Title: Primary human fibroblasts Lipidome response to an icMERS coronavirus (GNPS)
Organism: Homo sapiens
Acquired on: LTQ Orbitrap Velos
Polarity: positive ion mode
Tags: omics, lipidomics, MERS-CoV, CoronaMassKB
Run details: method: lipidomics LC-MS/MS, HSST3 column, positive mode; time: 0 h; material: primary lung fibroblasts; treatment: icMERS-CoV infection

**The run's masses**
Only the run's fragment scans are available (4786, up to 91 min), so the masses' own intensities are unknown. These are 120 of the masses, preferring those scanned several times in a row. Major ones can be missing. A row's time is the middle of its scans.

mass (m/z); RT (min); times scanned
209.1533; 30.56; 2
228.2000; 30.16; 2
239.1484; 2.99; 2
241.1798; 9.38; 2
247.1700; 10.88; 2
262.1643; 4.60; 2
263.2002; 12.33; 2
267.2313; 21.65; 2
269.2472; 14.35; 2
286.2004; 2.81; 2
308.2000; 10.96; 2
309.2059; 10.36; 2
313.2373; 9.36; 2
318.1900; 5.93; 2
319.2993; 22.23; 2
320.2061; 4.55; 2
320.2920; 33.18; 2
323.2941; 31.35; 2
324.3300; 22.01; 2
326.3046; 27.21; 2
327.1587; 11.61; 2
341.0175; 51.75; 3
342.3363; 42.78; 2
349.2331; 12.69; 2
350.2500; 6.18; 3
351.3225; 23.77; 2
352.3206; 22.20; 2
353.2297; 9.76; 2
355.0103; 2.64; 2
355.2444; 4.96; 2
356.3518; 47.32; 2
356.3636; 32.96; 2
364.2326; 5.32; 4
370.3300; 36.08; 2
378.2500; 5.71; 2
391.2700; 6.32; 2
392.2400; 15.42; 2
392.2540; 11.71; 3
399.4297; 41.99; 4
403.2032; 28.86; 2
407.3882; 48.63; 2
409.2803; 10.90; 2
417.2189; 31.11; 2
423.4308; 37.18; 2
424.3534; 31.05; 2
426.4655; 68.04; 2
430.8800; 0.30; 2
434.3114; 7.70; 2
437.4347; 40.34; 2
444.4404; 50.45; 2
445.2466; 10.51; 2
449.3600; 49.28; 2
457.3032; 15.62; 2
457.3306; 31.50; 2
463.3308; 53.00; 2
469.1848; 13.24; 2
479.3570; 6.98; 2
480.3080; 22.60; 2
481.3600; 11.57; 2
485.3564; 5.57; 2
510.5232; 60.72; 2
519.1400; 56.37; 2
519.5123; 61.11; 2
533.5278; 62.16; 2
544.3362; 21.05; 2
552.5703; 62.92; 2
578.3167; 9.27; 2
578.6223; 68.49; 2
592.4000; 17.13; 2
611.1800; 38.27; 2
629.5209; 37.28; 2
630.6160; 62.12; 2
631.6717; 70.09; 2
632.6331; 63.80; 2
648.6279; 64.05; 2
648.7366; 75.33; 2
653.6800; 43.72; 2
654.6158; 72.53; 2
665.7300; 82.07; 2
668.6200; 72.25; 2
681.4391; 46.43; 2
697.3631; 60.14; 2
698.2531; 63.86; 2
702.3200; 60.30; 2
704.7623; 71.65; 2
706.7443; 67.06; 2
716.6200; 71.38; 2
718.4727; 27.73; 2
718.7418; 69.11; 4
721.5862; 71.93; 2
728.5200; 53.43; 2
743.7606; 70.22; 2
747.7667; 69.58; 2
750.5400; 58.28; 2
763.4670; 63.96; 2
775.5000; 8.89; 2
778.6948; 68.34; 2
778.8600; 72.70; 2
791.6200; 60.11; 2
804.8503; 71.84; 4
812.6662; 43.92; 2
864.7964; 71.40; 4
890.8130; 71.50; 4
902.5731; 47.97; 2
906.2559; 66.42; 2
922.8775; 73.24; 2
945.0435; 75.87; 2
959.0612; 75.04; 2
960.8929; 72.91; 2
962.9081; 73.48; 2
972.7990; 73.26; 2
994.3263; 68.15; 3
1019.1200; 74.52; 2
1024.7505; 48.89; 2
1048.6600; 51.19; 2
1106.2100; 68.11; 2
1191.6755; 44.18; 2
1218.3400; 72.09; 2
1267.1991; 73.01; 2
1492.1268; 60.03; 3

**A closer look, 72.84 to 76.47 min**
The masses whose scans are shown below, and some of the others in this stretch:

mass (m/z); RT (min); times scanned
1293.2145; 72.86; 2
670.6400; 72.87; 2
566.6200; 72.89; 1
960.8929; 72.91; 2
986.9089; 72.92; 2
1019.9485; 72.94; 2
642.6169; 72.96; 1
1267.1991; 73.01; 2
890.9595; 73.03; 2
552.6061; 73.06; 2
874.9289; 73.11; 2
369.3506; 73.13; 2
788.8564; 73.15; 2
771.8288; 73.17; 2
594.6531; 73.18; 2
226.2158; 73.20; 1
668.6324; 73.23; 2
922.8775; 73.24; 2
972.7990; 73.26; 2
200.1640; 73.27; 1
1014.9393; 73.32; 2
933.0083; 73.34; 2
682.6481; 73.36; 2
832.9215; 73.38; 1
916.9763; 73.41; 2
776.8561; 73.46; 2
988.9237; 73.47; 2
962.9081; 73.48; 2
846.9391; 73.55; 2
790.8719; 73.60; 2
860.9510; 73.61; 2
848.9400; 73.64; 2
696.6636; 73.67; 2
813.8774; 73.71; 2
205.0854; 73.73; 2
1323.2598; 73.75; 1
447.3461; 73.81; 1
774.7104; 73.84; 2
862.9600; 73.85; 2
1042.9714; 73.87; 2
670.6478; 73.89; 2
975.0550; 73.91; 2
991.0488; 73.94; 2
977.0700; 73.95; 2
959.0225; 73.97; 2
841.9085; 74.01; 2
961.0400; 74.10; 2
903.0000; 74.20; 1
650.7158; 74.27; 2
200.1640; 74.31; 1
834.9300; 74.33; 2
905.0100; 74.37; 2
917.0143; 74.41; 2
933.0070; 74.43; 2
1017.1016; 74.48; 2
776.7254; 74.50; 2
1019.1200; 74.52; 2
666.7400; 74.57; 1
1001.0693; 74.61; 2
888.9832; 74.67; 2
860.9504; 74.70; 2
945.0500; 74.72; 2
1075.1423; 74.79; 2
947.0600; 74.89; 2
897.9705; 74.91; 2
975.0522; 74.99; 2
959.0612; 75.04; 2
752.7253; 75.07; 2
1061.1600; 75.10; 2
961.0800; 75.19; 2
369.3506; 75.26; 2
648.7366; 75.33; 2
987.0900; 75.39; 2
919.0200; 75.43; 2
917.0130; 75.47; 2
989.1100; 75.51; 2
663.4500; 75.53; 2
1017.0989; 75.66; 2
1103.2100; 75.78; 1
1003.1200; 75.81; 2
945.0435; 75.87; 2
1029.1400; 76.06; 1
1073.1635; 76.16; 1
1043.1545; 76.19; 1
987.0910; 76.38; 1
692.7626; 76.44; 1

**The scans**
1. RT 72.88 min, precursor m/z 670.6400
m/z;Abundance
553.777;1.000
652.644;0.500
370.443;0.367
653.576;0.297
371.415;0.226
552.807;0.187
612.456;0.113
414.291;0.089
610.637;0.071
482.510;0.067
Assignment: Reads as inorganic or metal-containing ion. A better scan would help confirm this.

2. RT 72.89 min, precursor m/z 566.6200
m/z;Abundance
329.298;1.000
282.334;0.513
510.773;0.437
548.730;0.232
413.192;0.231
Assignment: Composition C38H80NO+; not identified further. A better scan would help confirm this.

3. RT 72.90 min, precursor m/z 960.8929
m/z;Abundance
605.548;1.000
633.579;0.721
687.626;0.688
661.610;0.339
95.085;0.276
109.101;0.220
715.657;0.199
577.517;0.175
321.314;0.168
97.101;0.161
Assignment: [M+NH4]+ of TG 58:2, C61H114O6 (rule-based lipid annotation). Sum composition; the individual chains are not resolved.
Peak assignments: 715.657: C47H87O4+; 687.626: C45H83O4+; 661.610: C43H81O4+; 633.579: C41H77O4+; 605.548: C39H73O4+; 577.517: C37H69O4+; 321.314: C22H41O+; 109.101: C8H13+; 97.101: C7H13+; 95.085: C7H11+

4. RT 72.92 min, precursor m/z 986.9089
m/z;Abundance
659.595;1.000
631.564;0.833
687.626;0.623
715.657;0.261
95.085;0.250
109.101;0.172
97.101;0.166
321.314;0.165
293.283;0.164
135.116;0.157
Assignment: Level 3: TG 60:3 | C63H116O6 | [M+NH4]+.
Peak assignments: 715.657: C47H87O4+; 687.626: C45H83O4+; 659.595: C43H79O4+; 631.564: C41H75O4+; 321.314: C22H41O+; 293.283: C20H37O+; 135.116: C10H15+; 109.101: C8H13+; 97.101: C7H13+; 95.085: C7H11+

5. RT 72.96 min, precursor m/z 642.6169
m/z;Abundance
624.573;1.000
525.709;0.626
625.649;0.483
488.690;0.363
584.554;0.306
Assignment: Tentative composition C43H80NO2+.

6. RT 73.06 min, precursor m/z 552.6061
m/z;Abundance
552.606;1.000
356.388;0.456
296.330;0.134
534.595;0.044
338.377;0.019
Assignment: Composition C37H78NO+; not identified further.
Peak assignments: 552.606: C37H78NO+ (precursor); 534.595: C37H76N+ (H2O lost); 356.388: C23H50NO+ (C14H28 lost); 338.377: C23H48N+; 296.330: C20H42N+

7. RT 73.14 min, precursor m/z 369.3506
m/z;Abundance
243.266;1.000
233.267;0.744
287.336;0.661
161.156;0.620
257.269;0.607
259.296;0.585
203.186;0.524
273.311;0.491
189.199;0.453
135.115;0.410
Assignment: Composition C27H45+; not identified further. A better scan would help confirm this. Some main peaks are unassigned, so the spectrum may be mixed.

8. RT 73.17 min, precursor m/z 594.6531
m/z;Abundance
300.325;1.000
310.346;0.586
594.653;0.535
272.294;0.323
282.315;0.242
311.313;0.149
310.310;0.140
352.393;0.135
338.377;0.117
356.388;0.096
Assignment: Composition C40H84NO+; not identified further. Likely class: Organonitrogen compounds.
Peak assignments: 594.653: C40H84NO+ (precursor); 356.388: C23H50NO+; 352.393: C24H50N+; 338.377: C23H48N+; 310.346: C21H44N+; 300.325: C19H42NO+; 282.315: C19H40N+; 272.294: C17H38NO+

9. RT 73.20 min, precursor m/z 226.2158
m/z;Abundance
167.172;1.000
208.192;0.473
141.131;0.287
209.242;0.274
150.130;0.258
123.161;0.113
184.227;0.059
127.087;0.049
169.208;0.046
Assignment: Tentative composition C14H28NO+. A better scan would help confirm this. Some main peaks are unassigned, so the spectrum may be mixed.

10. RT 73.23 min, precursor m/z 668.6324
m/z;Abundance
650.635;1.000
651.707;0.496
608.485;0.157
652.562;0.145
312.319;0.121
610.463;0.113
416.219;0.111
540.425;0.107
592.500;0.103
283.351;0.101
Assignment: Tentative composition C45H82NO2+. A better scan would help confirm this.

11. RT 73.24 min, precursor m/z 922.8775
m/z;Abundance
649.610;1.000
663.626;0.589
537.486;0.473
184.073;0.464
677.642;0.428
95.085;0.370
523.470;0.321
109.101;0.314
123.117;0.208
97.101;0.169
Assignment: Lipid: TG 55:0 (C58H112O6, [M+NH4]+).
Peak assignments: 677.642: C44H85O4+; 663.626: C43H83O4+; 649.610: C42H81O4+; 537.486: C34H65O4+; 523.470: C33H63O4+; 123.117: C9H15+; 109.101: C8H13+; 97.101: C7H13+; 95.085: C7H11+

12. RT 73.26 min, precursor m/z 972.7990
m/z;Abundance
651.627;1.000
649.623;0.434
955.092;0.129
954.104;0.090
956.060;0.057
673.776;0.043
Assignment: Tentative composition C63H106NO6+.
Peak assignments: 651.627: C42H83O4+; 649.623: C46H81O+

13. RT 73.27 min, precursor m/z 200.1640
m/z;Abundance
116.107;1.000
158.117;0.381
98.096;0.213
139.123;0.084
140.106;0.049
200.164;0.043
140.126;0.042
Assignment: Likely formula C11H21NO2 ([M+H]+, ion C11H22NO2+).
Peak assignments: 200.164: C11H22NO2+ (precursor); 158.117: C8H16NO2+ (C3H6 lost); 140.106: C8H14NO+ (C3H8O lost); 116.107: C6H14NO+ (C5H8O lost); 98.096: C6H12N+ (C5H10O2 lost)

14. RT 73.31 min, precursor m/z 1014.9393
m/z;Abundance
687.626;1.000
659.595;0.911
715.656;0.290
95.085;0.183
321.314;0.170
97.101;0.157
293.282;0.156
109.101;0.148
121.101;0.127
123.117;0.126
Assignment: Lipid: TG 62:3 (C65H120O6, [M+NH4]+). Sum composition; the individual chains are not resolved.
Peak assignments: 715.656: C47H87O4+; 687.626: C45H83O4+; 659.595: C43H79O4+; 321.314: C22H41O+; 293.282: C20H37O+; 123.117: C9H15+; 121.101: C9H13+; 109.101: C8H13+; 97.101: C7H13+; 95.085: C7H11+

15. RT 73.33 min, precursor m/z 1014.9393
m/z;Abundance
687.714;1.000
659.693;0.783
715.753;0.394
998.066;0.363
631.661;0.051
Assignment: Tentative composition C65H124NO6+. A better scan would help confirm this.

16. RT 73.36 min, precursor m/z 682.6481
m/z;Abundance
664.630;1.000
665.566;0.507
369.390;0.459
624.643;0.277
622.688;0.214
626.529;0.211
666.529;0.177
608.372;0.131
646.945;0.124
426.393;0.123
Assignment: Tentative composition C46H84NO2+.

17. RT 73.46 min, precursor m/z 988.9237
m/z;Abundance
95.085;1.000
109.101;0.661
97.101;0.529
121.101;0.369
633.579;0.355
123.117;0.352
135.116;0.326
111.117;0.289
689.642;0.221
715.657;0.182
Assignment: Lipid: TG 60:2 (C63H118O6, [M+NH4]+). Sum composition; the individual chains are not resolved.
Peak assignments: 715.657: C47H87O4+; 689.642: C45H85O4+; 633.579: C41H77O4+; 135.116: C10H15+; 123.117: C9H15+; 121.101: C9H13+; 111.117: C8H15+; 109.101: C8H13+; 97.101: C7H13+; 95.085: C7H11+

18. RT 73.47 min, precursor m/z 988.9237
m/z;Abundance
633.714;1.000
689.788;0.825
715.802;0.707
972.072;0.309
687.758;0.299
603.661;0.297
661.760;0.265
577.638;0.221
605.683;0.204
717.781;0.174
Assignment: Tentative composition C63H122NO6+. Likely class: Glycerolipids.
Peak assignments: 717.781: C50H101O+; 715.802: C51H103+; 689.788: C49H101+; 661.760: C47H97+

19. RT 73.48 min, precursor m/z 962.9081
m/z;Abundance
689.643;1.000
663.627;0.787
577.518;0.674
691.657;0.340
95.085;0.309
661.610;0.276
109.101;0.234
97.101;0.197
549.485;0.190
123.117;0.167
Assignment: Level 3: TG 58:1 | C61H116O6 | [M+NH4]+.
Peak assignments: 691.657: C45H87O4+; 689.643: C45H85O4+; 663.627: C43H83O4+; 661.610: C43H81O4+; 577.518: C37H69O4+; 549.485: C35H65O4+; 123.117: C9H15+; 109.101: C8H13+; 97.101: C7H13+; 95.085: C7H11+

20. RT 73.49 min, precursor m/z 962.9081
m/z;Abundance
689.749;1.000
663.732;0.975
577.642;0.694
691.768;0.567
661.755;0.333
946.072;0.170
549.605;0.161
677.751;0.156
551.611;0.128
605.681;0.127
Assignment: Tentative composition C61H120NO6+.
Peak assignments: 691.768: C48H99O+; 689.749: C48H97O+; 677.751: C47H97O+; 663.732: C46H95O+; 661.755: C47H97+; 551.611: C38H79O+

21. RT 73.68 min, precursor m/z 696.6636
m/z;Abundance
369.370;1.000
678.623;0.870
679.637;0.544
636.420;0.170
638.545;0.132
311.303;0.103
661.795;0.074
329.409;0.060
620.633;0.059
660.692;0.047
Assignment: Tentative composition C47H86NO2+.
Peak assignments: 679.637: C47H83O2+ (NH3 lost); 620.633: C41H82NO2+ (C6H4 lost); 369.370: C24H49O2+

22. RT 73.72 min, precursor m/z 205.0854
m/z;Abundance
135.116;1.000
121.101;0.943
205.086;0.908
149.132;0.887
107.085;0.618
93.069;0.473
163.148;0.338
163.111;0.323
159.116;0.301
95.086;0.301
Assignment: Composition C12H13O3+; not identified further.

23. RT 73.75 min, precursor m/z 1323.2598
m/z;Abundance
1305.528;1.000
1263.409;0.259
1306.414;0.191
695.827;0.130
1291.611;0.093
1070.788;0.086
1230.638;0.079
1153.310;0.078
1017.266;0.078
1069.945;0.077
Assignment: Tentative composition C90H164NO4+. Another ion of the same compound would help confirm this.

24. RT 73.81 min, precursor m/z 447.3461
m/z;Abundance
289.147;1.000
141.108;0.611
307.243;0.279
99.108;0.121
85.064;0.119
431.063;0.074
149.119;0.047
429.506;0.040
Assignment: Tentative composition C28H47O4+. A better scan would help confirm this. Some main peaks are unassigned, so the spectrum may be mixed.

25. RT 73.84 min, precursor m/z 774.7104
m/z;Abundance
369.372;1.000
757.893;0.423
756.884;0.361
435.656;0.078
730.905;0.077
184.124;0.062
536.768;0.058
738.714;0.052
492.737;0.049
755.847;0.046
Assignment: Tentative composition C53H92NO2+.
Peak assignments: 369.372: C24H49O2+

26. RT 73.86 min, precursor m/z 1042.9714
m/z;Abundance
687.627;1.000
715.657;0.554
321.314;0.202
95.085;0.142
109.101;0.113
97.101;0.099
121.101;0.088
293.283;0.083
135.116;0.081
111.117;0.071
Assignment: Likely formula C67H124O6 ([M+NH4]+, ion C67H128NO6+).
Peak assignments: 715.657: C47H87O4+; 687.627: C45H83O4+; 321.314: C22H41O+; 293.283: C20H37O+; 135.116: C10H15+; 121.101: C9H13+; 111.117: C8H15+; 109.101: C8H13+; 97.101: C7H13+; 95.085: C7H11+

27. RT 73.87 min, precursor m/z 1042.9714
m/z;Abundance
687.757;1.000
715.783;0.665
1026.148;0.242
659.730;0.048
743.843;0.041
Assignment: Tentative composition C67H128NO6+. A better scan would help confirm this.

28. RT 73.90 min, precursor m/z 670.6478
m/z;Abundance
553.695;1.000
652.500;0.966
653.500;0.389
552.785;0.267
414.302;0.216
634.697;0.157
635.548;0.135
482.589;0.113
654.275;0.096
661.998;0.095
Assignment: Tentative composition C45H84NO2+. A better scan would help confirm this.

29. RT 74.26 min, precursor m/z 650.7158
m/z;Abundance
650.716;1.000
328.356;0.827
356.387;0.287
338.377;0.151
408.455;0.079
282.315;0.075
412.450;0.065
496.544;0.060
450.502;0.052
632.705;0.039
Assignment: Tentative composition C44H92NO+.
Peak assignments: 650.716: C44H92NO+ (precursor); 632.705: C44H90N+ (H2O lost); 496.544: C33H70NO+ (C11H22 lost); 450.502: C31H64N+; 412.450: C27H58NO+; 408.455: C28H58N+; 356.387: C23H50NO+; 338.377: C23H48N+; 328.356: C21H46NO+; 282.315: C19H40N+

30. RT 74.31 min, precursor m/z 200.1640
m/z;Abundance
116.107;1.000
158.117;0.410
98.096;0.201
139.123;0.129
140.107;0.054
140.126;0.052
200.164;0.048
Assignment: Likely formula C11H21NO2 ([M+H]+, ion C11H22NO2+).
Peak assignments: 200.164: C11H22NO2+ (precursor); 158.117: C8H16NO2+ (C3H6 lost); 140.107: C8H14NO+ (C3H8O lost); 116.107: C6H14NO+ (C5H8O lost); 98.096: C6H12N+ (C5H10O2 lost)

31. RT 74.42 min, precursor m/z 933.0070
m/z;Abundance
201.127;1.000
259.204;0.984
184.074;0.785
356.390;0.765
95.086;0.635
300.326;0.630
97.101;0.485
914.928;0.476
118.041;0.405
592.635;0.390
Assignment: Low-mass fragments fit 97.101 C7H13+, 95.086 C7H11+.

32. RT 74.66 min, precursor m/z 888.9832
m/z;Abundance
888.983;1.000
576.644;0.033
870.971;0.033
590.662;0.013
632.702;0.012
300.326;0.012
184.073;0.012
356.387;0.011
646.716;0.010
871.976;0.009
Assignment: Precursor loses H2O to 870.971.

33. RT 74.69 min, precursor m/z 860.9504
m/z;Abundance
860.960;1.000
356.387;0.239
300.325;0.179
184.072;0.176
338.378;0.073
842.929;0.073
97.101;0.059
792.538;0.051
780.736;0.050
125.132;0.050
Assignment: Low-mass fragments fit 125.132 C9H17+, 97.101 C7H13+.

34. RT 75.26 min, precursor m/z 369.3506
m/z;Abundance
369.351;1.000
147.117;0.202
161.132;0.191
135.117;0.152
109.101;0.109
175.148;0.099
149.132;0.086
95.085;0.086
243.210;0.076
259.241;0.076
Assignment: Composition C27H45+; not identified further. Likely class: Steroids and steroid derivatives.
Peak assignments: 369.351: C27H45+ (precursor); 259.241: C19H31+ (C8H14 lost); 243.210: C18H27+ (C9H18 lost); 175.148: C13H19+ (C14H26 lost); 161.132: C12H17+; 149.132: C11H17+; 147.117: C11H15+; 135.117: C10H15+; 109.101: C8H13+; 95.085: C7H11+

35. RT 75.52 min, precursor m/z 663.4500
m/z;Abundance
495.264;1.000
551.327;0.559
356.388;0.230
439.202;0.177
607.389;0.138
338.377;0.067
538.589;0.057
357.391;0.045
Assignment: Putatively Tris(2,4-di-tert-butylphenyl)phosphate (C42H63O4P, [M+H]+): CC(C)(C)c1ccc(OP(=O)(Oc2ccc(C(C)(C)C)cc2C(C)(C)C)Oc2ccc(C(C)(C)C)cc2C(C)(C)C)c(C(C)(C)C)c1 A positional isomer or stereoisomer could give the same spectrum. Compound class: Organic acids and derivatives / Organic phosphoric acids and derivatives.
Peak assignments: 607.389: C38H56O4P+ (C4H8 lost); 551.327: C34H48O4P+ (C8H16 lost); 495.264: C30H40O4P+ (C12H24 lost); 439.202: C26H32O4P+

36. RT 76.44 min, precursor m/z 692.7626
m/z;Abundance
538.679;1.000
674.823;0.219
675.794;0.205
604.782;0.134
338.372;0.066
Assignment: Reads as inorganic or metal-containing ion.

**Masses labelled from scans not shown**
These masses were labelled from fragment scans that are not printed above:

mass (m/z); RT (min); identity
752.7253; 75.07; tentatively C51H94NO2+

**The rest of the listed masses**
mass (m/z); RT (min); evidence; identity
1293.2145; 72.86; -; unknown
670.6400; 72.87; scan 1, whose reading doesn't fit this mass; unknown
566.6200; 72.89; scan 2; probably C38H80NO+
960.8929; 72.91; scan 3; TG 58:2, C61H114O6 [M+NH4]+
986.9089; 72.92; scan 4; TG 60:3, C63H116O6 [M+NH4]+
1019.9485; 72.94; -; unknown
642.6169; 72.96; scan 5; tentatively C43H80NO2+
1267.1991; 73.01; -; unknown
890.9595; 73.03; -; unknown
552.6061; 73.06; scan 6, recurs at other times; C37H78NO+ (perhaps background, or a peak's tail)
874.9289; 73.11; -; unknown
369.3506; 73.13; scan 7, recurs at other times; probably C27H45+ (the spectrum may be mixed) (perhaps background, or a peak's tail)
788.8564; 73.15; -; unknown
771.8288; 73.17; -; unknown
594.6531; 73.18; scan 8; C40H84NO+
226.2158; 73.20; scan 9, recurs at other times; tentatively C14H28NO+ (the spectrum may be mixed) (perhaps background, or a peak's tail)
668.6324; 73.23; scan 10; tentatively C45H82NO2+
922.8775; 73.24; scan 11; TG 55:0, C58H112O6 [M+NH4]+
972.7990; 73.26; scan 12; tentatively C63H106NO6+
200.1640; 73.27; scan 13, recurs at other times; probably C11H21NO2 [M+H]+ (perhaps background, or a peak's tail)
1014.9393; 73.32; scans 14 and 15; TG 62:3, C65H120O6 [M+NH4]+
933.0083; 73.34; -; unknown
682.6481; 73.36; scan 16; tentatively C46H84NO2+
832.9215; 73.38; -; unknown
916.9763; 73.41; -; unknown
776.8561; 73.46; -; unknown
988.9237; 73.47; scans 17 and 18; TG 60:2, C63H118O6 [M+NH4]+
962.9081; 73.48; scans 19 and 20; TG 58:1, C61H116O6 [M+NH4]+
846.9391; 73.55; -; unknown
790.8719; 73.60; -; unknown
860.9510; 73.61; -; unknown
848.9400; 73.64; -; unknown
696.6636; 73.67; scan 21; tentatively C47H86NO2+
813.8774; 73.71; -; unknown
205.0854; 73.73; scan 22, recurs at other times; probably C12H13O3+ (perhaps background, or a peak's tail)
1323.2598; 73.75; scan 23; tentatively C90H164NO4+
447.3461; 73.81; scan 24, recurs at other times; tentatively C28H47O4+ (the spectrum may be mixed) (perhaps background, or a peak's tail)
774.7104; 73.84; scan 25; tentatively C53H92NO2+
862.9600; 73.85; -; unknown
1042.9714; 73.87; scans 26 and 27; probably C67H124O6 [M+NH4]+
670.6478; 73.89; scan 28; tentatively C45H84NO2+
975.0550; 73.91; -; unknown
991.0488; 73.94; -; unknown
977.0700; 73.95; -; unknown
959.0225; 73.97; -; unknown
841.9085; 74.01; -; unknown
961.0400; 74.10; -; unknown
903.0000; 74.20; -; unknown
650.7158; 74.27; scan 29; tentatively C44H92NO+
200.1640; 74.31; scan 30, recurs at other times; probably C11H21NO2 [M+H]+ (perhaps background, or a peak's tail)
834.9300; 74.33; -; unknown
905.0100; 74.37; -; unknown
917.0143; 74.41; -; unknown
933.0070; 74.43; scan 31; unknown
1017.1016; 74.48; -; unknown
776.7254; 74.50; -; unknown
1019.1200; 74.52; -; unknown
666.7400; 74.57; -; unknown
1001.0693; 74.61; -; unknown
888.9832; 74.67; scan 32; unknown
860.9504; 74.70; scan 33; unknown
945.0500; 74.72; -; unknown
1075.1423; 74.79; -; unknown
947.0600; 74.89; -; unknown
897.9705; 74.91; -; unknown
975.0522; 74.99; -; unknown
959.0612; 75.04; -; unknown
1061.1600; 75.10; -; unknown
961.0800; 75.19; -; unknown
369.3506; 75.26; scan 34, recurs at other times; C27H45+ (perhaps background, or a peak's tail)
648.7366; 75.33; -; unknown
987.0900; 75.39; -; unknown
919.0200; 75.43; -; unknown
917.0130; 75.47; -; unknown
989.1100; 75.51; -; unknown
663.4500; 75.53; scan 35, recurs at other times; putatively Tris(2,4-di-tert-butylphenyl)phosphate, C42H63O4P [M+H]+, usually a lab contaminant (perhaps background, or a peak's tail)
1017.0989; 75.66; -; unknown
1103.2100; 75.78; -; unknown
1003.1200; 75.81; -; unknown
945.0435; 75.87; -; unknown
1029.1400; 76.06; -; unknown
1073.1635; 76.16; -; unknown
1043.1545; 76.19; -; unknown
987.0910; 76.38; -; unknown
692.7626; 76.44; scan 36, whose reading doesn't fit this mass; unknown